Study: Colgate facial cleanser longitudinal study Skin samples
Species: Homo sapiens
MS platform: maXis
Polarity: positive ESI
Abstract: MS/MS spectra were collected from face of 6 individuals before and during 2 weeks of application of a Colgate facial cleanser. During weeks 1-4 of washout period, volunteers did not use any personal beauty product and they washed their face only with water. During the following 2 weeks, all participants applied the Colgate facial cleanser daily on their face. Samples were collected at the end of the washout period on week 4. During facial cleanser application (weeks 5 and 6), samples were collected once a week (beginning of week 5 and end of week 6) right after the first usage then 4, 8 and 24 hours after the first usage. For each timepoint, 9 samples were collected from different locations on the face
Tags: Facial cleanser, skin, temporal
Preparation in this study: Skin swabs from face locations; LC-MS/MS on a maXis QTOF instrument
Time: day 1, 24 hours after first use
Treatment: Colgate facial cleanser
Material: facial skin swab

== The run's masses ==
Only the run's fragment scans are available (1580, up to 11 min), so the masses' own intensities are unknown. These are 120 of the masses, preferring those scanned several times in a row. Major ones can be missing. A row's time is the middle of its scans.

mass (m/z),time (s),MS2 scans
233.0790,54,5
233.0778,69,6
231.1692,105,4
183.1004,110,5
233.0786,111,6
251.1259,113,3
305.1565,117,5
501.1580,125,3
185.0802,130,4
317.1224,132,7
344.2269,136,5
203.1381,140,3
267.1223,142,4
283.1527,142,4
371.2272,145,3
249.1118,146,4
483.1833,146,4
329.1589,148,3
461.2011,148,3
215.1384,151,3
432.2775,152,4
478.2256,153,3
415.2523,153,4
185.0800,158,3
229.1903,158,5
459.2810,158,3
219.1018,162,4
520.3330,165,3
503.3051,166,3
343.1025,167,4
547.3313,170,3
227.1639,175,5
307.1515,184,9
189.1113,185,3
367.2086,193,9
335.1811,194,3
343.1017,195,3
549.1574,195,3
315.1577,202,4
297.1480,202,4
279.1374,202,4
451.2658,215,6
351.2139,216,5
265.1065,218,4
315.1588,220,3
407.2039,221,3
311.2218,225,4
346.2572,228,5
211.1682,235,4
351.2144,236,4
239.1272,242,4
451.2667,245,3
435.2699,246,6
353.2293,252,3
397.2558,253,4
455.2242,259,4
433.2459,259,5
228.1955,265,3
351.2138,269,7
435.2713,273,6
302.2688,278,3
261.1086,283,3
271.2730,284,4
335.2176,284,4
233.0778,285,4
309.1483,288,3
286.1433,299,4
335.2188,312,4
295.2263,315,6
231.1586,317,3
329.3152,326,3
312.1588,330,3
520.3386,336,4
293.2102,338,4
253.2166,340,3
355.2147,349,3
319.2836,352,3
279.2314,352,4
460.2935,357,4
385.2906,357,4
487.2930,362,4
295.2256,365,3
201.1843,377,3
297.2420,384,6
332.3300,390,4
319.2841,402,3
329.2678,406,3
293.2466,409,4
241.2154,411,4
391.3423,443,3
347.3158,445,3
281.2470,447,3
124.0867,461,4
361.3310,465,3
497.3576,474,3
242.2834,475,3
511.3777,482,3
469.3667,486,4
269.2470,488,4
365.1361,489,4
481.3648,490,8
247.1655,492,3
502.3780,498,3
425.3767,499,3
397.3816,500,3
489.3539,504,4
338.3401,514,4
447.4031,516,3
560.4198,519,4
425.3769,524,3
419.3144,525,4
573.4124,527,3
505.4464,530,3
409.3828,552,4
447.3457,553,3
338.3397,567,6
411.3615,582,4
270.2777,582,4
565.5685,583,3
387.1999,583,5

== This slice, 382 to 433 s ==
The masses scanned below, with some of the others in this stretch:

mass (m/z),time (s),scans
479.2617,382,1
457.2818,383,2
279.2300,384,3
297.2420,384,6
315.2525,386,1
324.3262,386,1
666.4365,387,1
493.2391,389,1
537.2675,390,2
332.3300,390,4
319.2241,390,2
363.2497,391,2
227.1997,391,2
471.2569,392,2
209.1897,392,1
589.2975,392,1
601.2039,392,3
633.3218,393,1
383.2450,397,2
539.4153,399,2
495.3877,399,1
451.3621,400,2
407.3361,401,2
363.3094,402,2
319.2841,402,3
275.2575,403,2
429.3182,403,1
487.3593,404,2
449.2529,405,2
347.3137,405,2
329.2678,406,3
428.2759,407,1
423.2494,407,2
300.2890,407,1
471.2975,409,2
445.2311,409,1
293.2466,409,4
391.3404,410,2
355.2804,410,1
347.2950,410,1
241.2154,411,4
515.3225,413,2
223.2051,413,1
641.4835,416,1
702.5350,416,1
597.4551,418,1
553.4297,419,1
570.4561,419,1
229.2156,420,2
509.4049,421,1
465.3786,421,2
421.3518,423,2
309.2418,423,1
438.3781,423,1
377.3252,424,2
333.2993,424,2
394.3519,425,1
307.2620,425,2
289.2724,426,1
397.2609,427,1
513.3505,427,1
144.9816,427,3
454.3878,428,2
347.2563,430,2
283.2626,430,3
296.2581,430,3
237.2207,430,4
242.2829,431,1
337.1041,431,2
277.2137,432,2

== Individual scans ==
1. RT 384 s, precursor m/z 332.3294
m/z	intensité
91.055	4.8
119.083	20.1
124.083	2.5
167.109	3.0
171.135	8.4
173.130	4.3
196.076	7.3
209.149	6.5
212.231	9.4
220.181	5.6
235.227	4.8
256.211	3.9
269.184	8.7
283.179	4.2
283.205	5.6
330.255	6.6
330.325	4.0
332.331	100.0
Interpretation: Ion formula C23H42N+; adduct and structure open. A better scan would help confirm this.

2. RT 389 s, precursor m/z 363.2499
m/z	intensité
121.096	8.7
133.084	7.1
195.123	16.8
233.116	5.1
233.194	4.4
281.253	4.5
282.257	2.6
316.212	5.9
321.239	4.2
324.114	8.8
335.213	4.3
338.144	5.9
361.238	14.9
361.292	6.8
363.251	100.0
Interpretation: Ion formula probably C20H36NaO4+. A better scan would help confirm this.

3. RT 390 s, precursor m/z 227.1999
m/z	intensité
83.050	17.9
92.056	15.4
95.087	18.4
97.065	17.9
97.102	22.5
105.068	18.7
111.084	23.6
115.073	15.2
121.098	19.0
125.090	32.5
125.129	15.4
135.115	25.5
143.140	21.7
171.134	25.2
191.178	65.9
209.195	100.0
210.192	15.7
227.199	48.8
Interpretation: Ion formula C14H27O2+; adduct and structure open. A better scan would help confirm this. Some main peaks are unassigned, so the spectrum may be mixed.

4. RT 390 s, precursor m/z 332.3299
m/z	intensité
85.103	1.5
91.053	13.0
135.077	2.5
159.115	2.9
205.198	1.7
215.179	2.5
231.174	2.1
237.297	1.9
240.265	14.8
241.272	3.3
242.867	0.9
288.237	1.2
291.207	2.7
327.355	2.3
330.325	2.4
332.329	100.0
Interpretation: Ion formula C23H42N+; adduct and structure open. A better scan would help confirm this.

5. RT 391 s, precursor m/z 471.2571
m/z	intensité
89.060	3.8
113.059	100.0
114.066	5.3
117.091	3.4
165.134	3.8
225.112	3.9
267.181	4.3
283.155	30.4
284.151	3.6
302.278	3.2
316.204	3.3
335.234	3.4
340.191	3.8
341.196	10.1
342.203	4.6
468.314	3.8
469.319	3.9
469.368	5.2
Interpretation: Ion formula probably C24H39O9+.
Peak formulas, by exact mass:
  m/z 113.059 C6H9O2+
  m/z 267.181 C12H27O6+
  m/z 283.155 C15H23O5+
  m/z 341.196 C18H29O6+

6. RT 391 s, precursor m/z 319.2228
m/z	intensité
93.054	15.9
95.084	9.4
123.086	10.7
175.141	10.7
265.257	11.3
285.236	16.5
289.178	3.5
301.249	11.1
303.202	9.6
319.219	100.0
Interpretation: Mass differences fit H2S to 285.236. By mass alone: 93.054 C3H9O3+. No confident formula. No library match.

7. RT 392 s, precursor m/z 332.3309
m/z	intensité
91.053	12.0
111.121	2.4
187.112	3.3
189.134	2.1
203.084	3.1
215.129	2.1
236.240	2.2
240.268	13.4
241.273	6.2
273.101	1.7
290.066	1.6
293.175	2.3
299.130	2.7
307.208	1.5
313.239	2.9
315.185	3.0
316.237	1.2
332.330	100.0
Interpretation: [M]+ of C23H42N: Benzyl-dimethyl-tetradecylammonium, CCCCCCCCCCCCCC[N+](C)(C)Cc1ccccc1, or an isomer much like it.

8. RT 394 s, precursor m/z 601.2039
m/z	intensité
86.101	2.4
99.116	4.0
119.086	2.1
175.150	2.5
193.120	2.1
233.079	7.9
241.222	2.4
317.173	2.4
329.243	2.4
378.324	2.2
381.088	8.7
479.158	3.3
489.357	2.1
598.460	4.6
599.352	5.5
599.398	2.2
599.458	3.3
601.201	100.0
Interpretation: By mass alone: 119.086 C9H11+, 99.116 C7H15+. No confident formula. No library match.

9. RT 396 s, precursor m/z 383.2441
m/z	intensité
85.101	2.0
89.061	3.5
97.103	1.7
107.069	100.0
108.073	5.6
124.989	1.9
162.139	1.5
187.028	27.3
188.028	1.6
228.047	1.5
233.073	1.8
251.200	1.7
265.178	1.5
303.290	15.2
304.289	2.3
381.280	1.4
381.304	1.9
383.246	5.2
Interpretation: Likely 2-(2-tetradecoxyethoxy)ethyl hydrogen sulfate, CCCCCCCCCCCCCCOCCOCCOS(=O)(=O)O or a close isomer (C18H38O6S, [M+H]+). Likely class: Organic sulfuric acids and derivatives.
Peak formulas, by exact mass:
  m/z 107.069 C4H11O3+
  m/z 187.028 C4H11O6S+
  m/z 303.290 C18H39O3+ (loss of SO3)
  m/z 383.246 C18H39O6S+ (precursor)

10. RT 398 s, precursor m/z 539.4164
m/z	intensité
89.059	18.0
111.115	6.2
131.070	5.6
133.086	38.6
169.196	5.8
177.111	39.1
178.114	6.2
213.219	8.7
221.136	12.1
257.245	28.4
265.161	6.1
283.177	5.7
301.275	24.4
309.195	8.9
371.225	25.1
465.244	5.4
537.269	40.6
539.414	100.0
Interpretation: Likely formula C28H58O9 ([M+H]+, ion C28H59O9+). Likely class: Organooxygen compounds.
Peak formulas, by exact mass:
  m/z 89.059 C4H9O2+
  m/z 131.070 C6H11O3+
  m/z 133.086 C6H13O3+
  m/z 169.196 C12H25+
  m/z 177.111 C8H17O4+
  m/z 221.136 C10H21O5+
  m/z 257.245 C16H33O2+
  m/z 301.275 C18H37O3+
  m/z 371.225 C16H35O9+
  m/z 539.414 C28H59O9+ (precursor)
Candidates for C28H58O9 [M+H]+, with the chance of each:
  0.49 Octaethylene glycol monododecyl ether, CCCCCCCCCCCCOCCOCCOCCOCCOCCOCCOCCOCCO
  0.05 CCCCCCCCCCCCC(O)COCCOCCOCCOCCOCCOCCOCCO
  0.05 CCCCCCOCCOCCOCCOCCOCCOCCOCCOCCOCCCCCC
  0.41 none of these

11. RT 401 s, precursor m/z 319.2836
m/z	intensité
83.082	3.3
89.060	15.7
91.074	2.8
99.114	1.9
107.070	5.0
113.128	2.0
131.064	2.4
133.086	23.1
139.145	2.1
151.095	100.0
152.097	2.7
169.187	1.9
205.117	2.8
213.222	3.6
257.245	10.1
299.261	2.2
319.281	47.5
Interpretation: Likely formula C18H38O4 ([M+H]+, ion C18H39O4+). Likely class: Organooxygen compounds.
Peak formulas, by exact mass:
  m/z 107.070 C4H11O3+
  m/z 151.095 C6H15O4+
  m/z 257.245 C16H33O2+ (loss of C2H6O2)
  m/z 319.281 C18H39O4+ (precursor)

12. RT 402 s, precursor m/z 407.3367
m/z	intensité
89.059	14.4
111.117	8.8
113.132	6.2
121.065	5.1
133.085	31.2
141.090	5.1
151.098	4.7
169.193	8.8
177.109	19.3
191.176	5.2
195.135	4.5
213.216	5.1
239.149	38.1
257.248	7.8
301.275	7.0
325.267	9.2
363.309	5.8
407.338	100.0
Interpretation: Tentatively Laureth-5, CCCCCCCCCCCCOCCOCCOCCOCCOCCO or a related isomer (C22H46O6, [M+H]+). Likely class: Organooxygen compounds.
Peak formulas, by exact mass:
  m/z 111.117 C8H15+
  m/z 113.132 C8H17+
  m/z 121.065 C8H9O+
  m/z 141.090 C8H13O2+
  m/z 239.149 C10H23O6+
  m/z 257.248 C16H33O2+
  m/z 301.275 C18H37O3+
  m/z 363.309 C20H43O5+ (loss of C2H4O)
  m/z 407.338 C22H47O6+ (precursor)
Candidates for C22H46O6 [M+H]+, with the chance of each:
  0.43 Laureth-5, CCCCCCCCCCCCOCCOCCOCCOCCOCCO
  0.05 CCCCCCCCCC(C)COCCOCCOCCOCCOCCO
  0.04 CCCCCCCCC(C)CCOCCOCCOCCOCCOCCO
  0.03 CCCCCCCCCCC(C)OCCOCCOCCOCCOCCO
  0.03 CCCCCCCC(C)CCCOCCOCCOCCOCCOCCO
  0.42 none of these

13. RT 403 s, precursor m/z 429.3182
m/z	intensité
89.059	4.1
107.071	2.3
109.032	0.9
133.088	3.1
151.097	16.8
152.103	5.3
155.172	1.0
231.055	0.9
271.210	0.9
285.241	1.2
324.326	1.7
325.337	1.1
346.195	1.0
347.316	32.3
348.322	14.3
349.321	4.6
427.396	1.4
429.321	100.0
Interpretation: Elutes with scan 12, and together they fit one molecule, C22H46O6, as [M+H]+ there and [M+Na]+ here. Likely Laureth-5, CCCCCCCCCCCCOCCOCCOCCOCCOCCO or a close isomer (C22H46O6, [M+Na]+). Another ion of the same compound would help confirm this.
Peak formulas, by exact mass:
  m/z 107.071 C4H11O3+
  m/z 151.097 C6H15O4+
  m/z 347.316 C20H43O4+ (loss of C2H3NaO2)
  m/z 429.321 C22H46NaO6+ (precursor)

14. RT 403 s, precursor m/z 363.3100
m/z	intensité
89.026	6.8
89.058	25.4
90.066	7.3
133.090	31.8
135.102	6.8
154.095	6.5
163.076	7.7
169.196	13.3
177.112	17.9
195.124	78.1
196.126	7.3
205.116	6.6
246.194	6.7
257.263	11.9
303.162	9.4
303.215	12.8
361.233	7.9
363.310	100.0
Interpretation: Ion formula C20H43O5+; adduct and structure open. Possibly formed in the source.

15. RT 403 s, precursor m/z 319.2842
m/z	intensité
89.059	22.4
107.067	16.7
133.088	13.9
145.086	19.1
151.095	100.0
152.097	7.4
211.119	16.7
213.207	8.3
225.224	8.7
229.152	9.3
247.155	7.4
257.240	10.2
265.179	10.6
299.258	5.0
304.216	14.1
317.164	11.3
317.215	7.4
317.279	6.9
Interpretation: Likely formula C18H38O4 ([M+H]+, ion C18H39O4+). Some main peaks are unassigned, so the spectrum may be mixed.

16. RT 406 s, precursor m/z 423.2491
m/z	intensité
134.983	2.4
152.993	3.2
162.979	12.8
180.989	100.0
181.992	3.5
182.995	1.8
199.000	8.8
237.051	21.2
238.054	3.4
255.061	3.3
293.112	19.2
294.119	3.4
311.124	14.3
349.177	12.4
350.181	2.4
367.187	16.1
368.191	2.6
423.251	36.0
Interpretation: Likely dibutyl 2-dibutoxyphosphorylbutanedioate, CCCCOC(=O)CC(C(=O)OCCCC)P(=O)(OCCCC)OCCCC (C20H39O7P, [M+H]+).
Peak formulas, by exact mass:
  m/z 162.979 C4H4O5P+
  m/z 180.989 C4H6O6P+
  m/z 199.000 C4H8O7P+
  m/z 237.051 C8H14O6P+
  m/z 293.112 C12H22O6P+
  m/z 311.124 C12H24O7P+
  m/z 349.177 C16H30O6P+ (loss of C4H10O)
  m/z 367.187 C16H32O7P+ (loss of C4H8)
  m/z 423.251 C20H40O7P+ (precursor)
Candidates for C20H39O7P [M+H]+, with the chance of each:
  0.76 dibutyl 2-dibutoxyphosphorylbutanedioate, CCCCOC(=O)CC(C(=O)OCCCC)P(=O)(OCCCC)OCCCC
  0.24 none of these

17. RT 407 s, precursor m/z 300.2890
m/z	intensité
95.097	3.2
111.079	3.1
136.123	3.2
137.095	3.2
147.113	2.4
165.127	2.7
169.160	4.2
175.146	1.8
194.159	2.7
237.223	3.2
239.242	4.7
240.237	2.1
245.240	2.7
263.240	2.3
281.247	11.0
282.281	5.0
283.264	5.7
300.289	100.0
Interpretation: Likely formula C18H37NO2 ([M+H]+, ion C18H38NO2+).

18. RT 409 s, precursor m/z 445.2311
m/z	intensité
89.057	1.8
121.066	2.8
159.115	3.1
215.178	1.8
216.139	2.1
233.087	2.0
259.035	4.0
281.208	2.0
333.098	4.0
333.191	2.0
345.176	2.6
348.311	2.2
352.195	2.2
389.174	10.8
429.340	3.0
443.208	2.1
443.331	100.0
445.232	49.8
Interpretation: Comes out with scan 16, and the two masses fit one molecule, C20H39O7P, as [M+H]+ there and [M+Na]+ here. That would make the ion C20H39NaO7P+.

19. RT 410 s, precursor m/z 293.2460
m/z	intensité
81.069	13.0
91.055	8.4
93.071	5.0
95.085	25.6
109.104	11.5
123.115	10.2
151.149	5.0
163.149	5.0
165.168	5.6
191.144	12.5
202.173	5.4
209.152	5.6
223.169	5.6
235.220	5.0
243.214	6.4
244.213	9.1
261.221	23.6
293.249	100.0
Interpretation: Likely formula C19H32O2 ([M+H]+, ion C19H33O2+). Likely class: Fatty Acyls.
Peak formulas, by exact mass:
  m/z 81.069 C6H9+
  m/z 91.055 C7H7+
  m/z 93.071 C7H9+
  m/z 95.085 C7H11+
  m/z 163.149 C12H19+
  m/z 191.144 C13H19O+
  m/z 209.152 C13H21O2+ (loss of C6H12)
  m/z 223.169 C14H23O2+ (loss of C5H10)
  m/z 261.221 C18H29O+ (loss of CH4O)
  m/z 293.249 C19H33O2+ (precursor)

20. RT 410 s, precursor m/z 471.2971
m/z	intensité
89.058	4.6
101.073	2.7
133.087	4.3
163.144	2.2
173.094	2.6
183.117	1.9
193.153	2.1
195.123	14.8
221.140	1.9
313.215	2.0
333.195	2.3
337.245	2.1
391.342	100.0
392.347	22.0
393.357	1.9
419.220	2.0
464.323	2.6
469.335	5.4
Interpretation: Tentatively CCCCCCCCCCCCCCOCCOCCOCCOCCOS(=O)(=O)O or a related isomer (C22H46O8S, [M+H]+). Likely class: Organic sulfuric acids and derivatives. A better scan would help confirm this.
Peak formulas, by exact mass:
  m/z 89.058 C4H9O2+
  m/z 195.123 C8H19O5+
  m/z 391.342 C22H47O5+ (loss of SO3)

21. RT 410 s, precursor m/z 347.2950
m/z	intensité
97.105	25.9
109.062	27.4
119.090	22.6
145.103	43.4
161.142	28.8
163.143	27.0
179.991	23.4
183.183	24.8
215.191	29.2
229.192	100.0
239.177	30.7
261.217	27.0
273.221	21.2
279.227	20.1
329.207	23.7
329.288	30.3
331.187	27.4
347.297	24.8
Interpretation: Ion formula probably C23H39O2+. Some main peaks are unassigned, so the spectrum may be mixed.

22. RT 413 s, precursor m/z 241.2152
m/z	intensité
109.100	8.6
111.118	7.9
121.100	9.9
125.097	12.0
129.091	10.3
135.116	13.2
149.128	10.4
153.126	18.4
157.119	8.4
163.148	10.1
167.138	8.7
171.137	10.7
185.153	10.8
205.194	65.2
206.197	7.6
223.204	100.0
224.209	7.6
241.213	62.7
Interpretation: Mass differences fit H2O to 223.204, 2 H2O to 205.194, C4H8 to 185.153. Candidate ion formulas, none certain: C15H29O2+ 0.95. If right, neutral C15H28O2, [M+H]+. If C15H29O2+: fragments: 223.204 C15H27O+, 205.194 C15H25+, 185.153 C11H21O2+, 171.137 C10H19O2+, 163.148 C12H19+, 153.126 C10H17O+, 129.091 C7H13O2+, 121.100 C9H13+, 111.118 C8H15+, 109.100 C8H13+. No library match.

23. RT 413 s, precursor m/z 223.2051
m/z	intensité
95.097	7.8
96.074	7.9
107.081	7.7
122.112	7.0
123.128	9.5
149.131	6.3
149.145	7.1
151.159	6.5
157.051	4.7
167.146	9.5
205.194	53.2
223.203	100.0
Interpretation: Tentatively Guaiol(-), CC1CCC(C(C)(C)O)CC2=C1CCC2C (C15H26O, [M+H]+).

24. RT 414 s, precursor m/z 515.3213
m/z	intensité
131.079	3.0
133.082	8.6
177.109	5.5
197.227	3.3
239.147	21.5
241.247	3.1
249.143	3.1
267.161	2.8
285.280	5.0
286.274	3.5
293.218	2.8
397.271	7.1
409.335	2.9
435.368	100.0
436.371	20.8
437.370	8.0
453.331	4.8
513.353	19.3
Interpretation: Ion formula probably C24H51O9S+. A better scan would help confirm this.
Peak formulas, by exact mass:
  m/z 285.280 C18H37O2+
  m/z 435.368 C24H51O6+ (loss of SO3)
Candidates for C24H50O9S [M+H]+, with the chance of each:
  0.24 CCCCCCCCCCCCCCOCCOCCOCCOCCOCCOS(=O)(=O)O
  0.76 none of these

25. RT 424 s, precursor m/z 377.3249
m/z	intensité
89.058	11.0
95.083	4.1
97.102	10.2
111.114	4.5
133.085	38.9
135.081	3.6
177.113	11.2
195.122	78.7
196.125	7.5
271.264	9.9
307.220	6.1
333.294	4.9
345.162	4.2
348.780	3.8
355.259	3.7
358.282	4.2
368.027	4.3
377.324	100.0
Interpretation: Tentatively 2-[2-[2-(2-tridecoxyethoxy)ethoxy]ethoxy]ethanol, CCCCCCCCCCCCCOCCOCCOCCOCCO or a related isomer (C21H44O5, [M+H]+). Likely class: Organooxygen compounds.
Peak formulas, by exact mass:
  m/z 97.102 C7H13+
  m/z 135.081 C9H11O+
  m/z 195.122 C8H19O5+
  m/z 271.264 C17H35O2+
  m/z 377.324 C21H45O5+ (precursor)

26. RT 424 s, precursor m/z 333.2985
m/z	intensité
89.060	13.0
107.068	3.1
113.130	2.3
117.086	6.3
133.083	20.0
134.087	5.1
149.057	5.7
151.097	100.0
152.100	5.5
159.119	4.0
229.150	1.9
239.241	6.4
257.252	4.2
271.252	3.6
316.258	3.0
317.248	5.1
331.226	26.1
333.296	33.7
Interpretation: Likely formula C19H40O4 ([M+H]+, ion C19H41O4+). A better scan would help confirm this.
Peak formulas, by exact mass:
  m/z 151.097 C6H15O4+
  m/z 333.296 C19H41O4+ (precursor)
Candidates for C19H40O4 [M+H]+, with the chance of each:
  0.31 2-[2-(2-tridecoxyethoxy)ethoxy]ethanol, CCCCCCCCCCCCCOCCOCCOCCO
  0.04 2-[2-(2-tridecan-5-yloxyethoxy)ethoxy]ethanol, CCCCCCCCC(CCCC)OCCOCCOCCO
  0.04 2-[2-(2-tridecan-6-yloxyethoxy)ethoxy]ethanol, CCCCCCCC(CCCCC)OCCOCCOCCO
  0.03 2-[2-[2-(2-pentyloctoxy)ethoxy]ethoxy]ethanol, CCCCCCC(CCCCC)COCCOCCOCCO
  0.03 1-[2-[2-(2-hexoxyethoxy)ethoxy]ethoxy]heptane, CCCCCCCOCCOCCOCCOCCCCCC
  0.55 none of these

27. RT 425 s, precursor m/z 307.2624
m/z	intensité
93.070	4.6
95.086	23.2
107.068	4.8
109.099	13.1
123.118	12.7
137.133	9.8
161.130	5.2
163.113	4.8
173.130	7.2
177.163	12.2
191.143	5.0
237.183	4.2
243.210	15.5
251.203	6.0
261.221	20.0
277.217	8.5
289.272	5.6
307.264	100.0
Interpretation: Tentatively the lipid FA 18:3 ethyl ester (C20H34O2, [M+H]+).
Peak formulas, by exact mass:
  m/z 93.070 C7H9+
  m/z 95.086 C7H11+
  m/z 123.118 C9H15+
  m/z 137.133 C10H17+
  m/z 177.163 C13H21+
  m/z 191.143 C13H19O+
  m/z 237.183 C15H25O2+ (loss of C5H10)
  m/z 243.210 C18H27+
  m/z 261.221 C18H29O+ (loss of C2H6O)
  m/z 277.217 C18H29O2+ (loss of C2H6)
  m/z 307.264 C20H35O2+ (precursor)

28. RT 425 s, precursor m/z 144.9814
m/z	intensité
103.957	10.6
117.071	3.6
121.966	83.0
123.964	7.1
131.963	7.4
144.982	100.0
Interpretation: Likely inorganic or metal-containing ion.

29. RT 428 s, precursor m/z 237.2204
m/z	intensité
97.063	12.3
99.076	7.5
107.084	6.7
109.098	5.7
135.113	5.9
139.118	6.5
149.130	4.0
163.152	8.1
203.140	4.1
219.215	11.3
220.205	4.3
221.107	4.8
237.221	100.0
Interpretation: Ion formula C16H29O+; adduct and structure open. Possibly formed in the source.

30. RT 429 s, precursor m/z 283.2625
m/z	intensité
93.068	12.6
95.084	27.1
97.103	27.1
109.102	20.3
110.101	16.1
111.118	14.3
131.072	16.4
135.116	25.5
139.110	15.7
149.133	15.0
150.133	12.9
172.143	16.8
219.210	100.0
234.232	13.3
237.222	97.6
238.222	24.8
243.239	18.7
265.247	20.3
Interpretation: Mass differences fit C2H6O to 237.222. Candidate ion formulas, none certain: C18H35O2+ 0.51. If right, neutral C18H34O2, [M+H]+. If C18H35O2+: fragment formulas: 237.222 C16H29O+, 219.210 C16H27+, 149.133 C11H17+, 139.110 C9H15O+, 135.116 C10H15+, 111.118 C8H15+, 109.102 C8H13+, 93.068 C7H9+. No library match.

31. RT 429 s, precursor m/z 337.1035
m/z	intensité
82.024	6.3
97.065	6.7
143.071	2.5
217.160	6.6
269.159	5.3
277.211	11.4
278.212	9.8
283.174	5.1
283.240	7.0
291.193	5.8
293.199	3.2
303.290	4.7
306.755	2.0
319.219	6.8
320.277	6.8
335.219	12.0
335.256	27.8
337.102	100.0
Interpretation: Ion formula probably C18H18NaO5+. Another ion of the same compound would help confirm this.

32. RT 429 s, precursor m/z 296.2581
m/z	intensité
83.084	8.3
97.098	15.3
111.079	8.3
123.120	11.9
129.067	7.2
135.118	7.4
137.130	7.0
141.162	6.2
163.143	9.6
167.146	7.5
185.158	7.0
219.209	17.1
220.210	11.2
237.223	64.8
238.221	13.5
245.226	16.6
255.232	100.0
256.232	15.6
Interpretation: Ion formula probably C18H34NO2+. A better scan would help confirm this.
Peak formulas, by exact mass:
  m/z 111.079 C7H11O+
  m/z 219.209 C16H27+ (loss of C2H7NO2)
  m/z 237.223 C16H29O+ (loss of C2H5NO)
  m/z 255.232 C16H31O2+ (loss of C2H3N)

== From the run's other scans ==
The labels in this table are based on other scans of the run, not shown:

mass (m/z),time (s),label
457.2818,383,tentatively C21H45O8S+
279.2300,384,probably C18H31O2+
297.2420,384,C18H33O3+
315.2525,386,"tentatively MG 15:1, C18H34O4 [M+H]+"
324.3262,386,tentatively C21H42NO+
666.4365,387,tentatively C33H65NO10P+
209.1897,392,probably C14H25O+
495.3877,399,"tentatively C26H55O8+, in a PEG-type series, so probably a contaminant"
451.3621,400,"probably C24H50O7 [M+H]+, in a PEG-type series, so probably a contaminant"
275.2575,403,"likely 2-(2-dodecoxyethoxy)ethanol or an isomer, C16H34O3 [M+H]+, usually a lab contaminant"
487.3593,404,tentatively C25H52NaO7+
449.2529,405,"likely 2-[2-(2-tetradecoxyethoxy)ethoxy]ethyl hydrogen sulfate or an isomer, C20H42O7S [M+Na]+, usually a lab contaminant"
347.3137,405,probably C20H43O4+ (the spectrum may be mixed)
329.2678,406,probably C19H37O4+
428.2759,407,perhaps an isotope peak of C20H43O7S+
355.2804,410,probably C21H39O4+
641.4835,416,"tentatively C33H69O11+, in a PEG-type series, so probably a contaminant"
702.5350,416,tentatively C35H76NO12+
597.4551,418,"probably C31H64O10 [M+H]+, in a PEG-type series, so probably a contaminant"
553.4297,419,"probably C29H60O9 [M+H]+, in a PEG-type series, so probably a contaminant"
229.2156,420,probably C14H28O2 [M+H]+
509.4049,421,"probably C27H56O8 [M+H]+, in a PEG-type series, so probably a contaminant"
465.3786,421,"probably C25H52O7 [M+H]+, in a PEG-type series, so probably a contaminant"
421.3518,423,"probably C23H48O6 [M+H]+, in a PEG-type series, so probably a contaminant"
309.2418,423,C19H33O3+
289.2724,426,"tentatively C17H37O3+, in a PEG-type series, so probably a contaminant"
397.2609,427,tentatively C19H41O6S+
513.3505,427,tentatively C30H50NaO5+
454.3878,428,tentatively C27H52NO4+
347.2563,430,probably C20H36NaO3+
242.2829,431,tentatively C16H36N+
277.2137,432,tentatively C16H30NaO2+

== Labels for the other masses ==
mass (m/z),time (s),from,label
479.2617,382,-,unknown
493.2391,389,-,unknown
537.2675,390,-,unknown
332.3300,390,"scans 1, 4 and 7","likely Benzyl-dimethyl-tetradecylammonium or an isomer, C23H42N [M]+, usually a lab contaminant"
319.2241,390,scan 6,unknown
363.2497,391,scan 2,tentatively C20H36NaO4+
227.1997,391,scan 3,probably C14H27O2+ (the spectrum may be mixed)
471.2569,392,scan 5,tentatively C24H39O9+
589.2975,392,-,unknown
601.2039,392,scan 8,unknown
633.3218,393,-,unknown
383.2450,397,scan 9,"likely 2-(2-tetradecoxyethoxy)ethyl hydrogen sulfate or an isomer, C18H38O6S [M+H]+, usually a lab contaminant"
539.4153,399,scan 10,"probably C28H58O9 [M+H]+, in a PEG-type series, so probably a contaminant"
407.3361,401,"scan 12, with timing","probably [M+H]+ of the molecule that gives 429.3182 (likely Laureth-5 or an isomer), usually a lab contaminant"
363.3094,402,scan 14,"probably C20H43O5+, in a PEG-type series, so probably a contaminant"
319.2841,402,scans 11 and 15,"probably C18H38O4 [M+H]+, in a PEG-type series, so probably a contaminant"
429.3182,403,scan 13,"likely Laureth-5 or an isomer, C22H46O6 [M+Na]+, usually a lab contaminant"
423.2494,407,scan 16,"likely dibutyl 2-dibutoxyphosphorylbutanedioate, C20H39O7P [M+H]+, usually a lab contaminant"
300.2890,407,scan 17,probably C18H37NO2 [M+H]+
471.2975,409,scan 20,"tentatively CCCCCCCCCCCCCCOCCOCCOCCOCCOS(=O)(=O)O or an isomer, C22H46O8S [M+H]+, usually a lab contaminant"
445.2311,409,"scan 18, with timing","probably [M+Na]+ of the molecule that gives 423.2494 (likely dibutyl 2-dibutoxyphosphorylbutanedioate), usually a lab contaminant"
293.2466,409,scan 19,probably C19H32O2 [M+H]+
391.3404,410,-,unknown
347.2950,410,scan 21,tentatively C23H39O2+ (the spectrum may be mixed)
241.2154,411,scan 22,unknown
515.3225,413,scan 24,tentatively C24H51O9S+
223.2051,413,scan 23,"tentatively Guaiol(-), C15H26O [M+H]+"
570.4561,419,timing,"probably [M+NH4]+ of the molecule that gives 553.4297 (C29H60O9), in a PEG-type series, so probably a contaminant"
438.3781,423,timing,"probably [M+NH4]+ of the molecule that gives 421.3518 (C23H48O6), in a PEG-type series, so probably a contaminant"
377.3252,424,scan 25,"tentatively 2-[2-[2-(2-tridecoxyethoxy)ethoxy]ethoxy]ethanol or an isomer, C21H44O5 [M+H]+, usually a lab contaminant"
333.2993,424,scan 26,"probably C19H40O4 [M+H]+, in a PEG-type series, so probably a contaminant"
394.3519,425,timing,"probably [M+NH4]+ of the molecule that gives 377.3252 (C21H44O5), usually a lab contaminant"
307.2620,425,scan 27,"tentatively FA 18:3 ethyl ester, C20H34O2 [M+H]+"
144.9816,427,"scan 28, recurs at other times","probably an inorganic or metal-containing ion (perhaps background, or a peak's tail)"
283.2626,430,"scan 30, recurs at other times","unknown (perhaps background, or a peak's tail)"
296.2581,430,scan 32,tentatively C18H34NO2+
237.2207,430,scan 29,probably C16H29O+
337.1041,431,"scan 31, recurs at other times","tentatively C18H18NaO5+ (perhaps background, or a peak's tail)"

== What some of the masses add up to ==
- At 403 s, 2 masses probably come from one molecule, likely Laureth-5 or an isomer (C22H46O6), usually a lab contaminant: 429.3182 [M+Na]+ and 407.3361 [M+H]+.
- At 407 s, 2 masses probably come from one molecule, likely dibutyl 2-dibutoxyphosphorylbutanedioate (C20H39O7P), usually a lab contaminant: 423.2494 [M+H]+ and 445.2311 [M+Na]+.
- At 419 s, 2 masses probably come from one molecule, C29H60O9, in a PEG-type series, so probably a contaminant: 553.4297 [M+H]+ and 570.4561 [M+NH4]+.
- At 423 s, 2 masses probably come from one molecule, C23H48O6, in a PEG-type series, so probably a contaminant: 421.3518 [M+H]+ and 438.3781 [M+NH4]+.
- At 424 s, 2 masses probably come from one molecule, tentatively 2-[2-[2-(2-tridecoxyethoxy)ethoxy]ethoxy]ethanol or an isomer (C21H44O5), usually a lab contaminant: 377.3252 [M+H]+ and 394.3519 [M+NH4]+.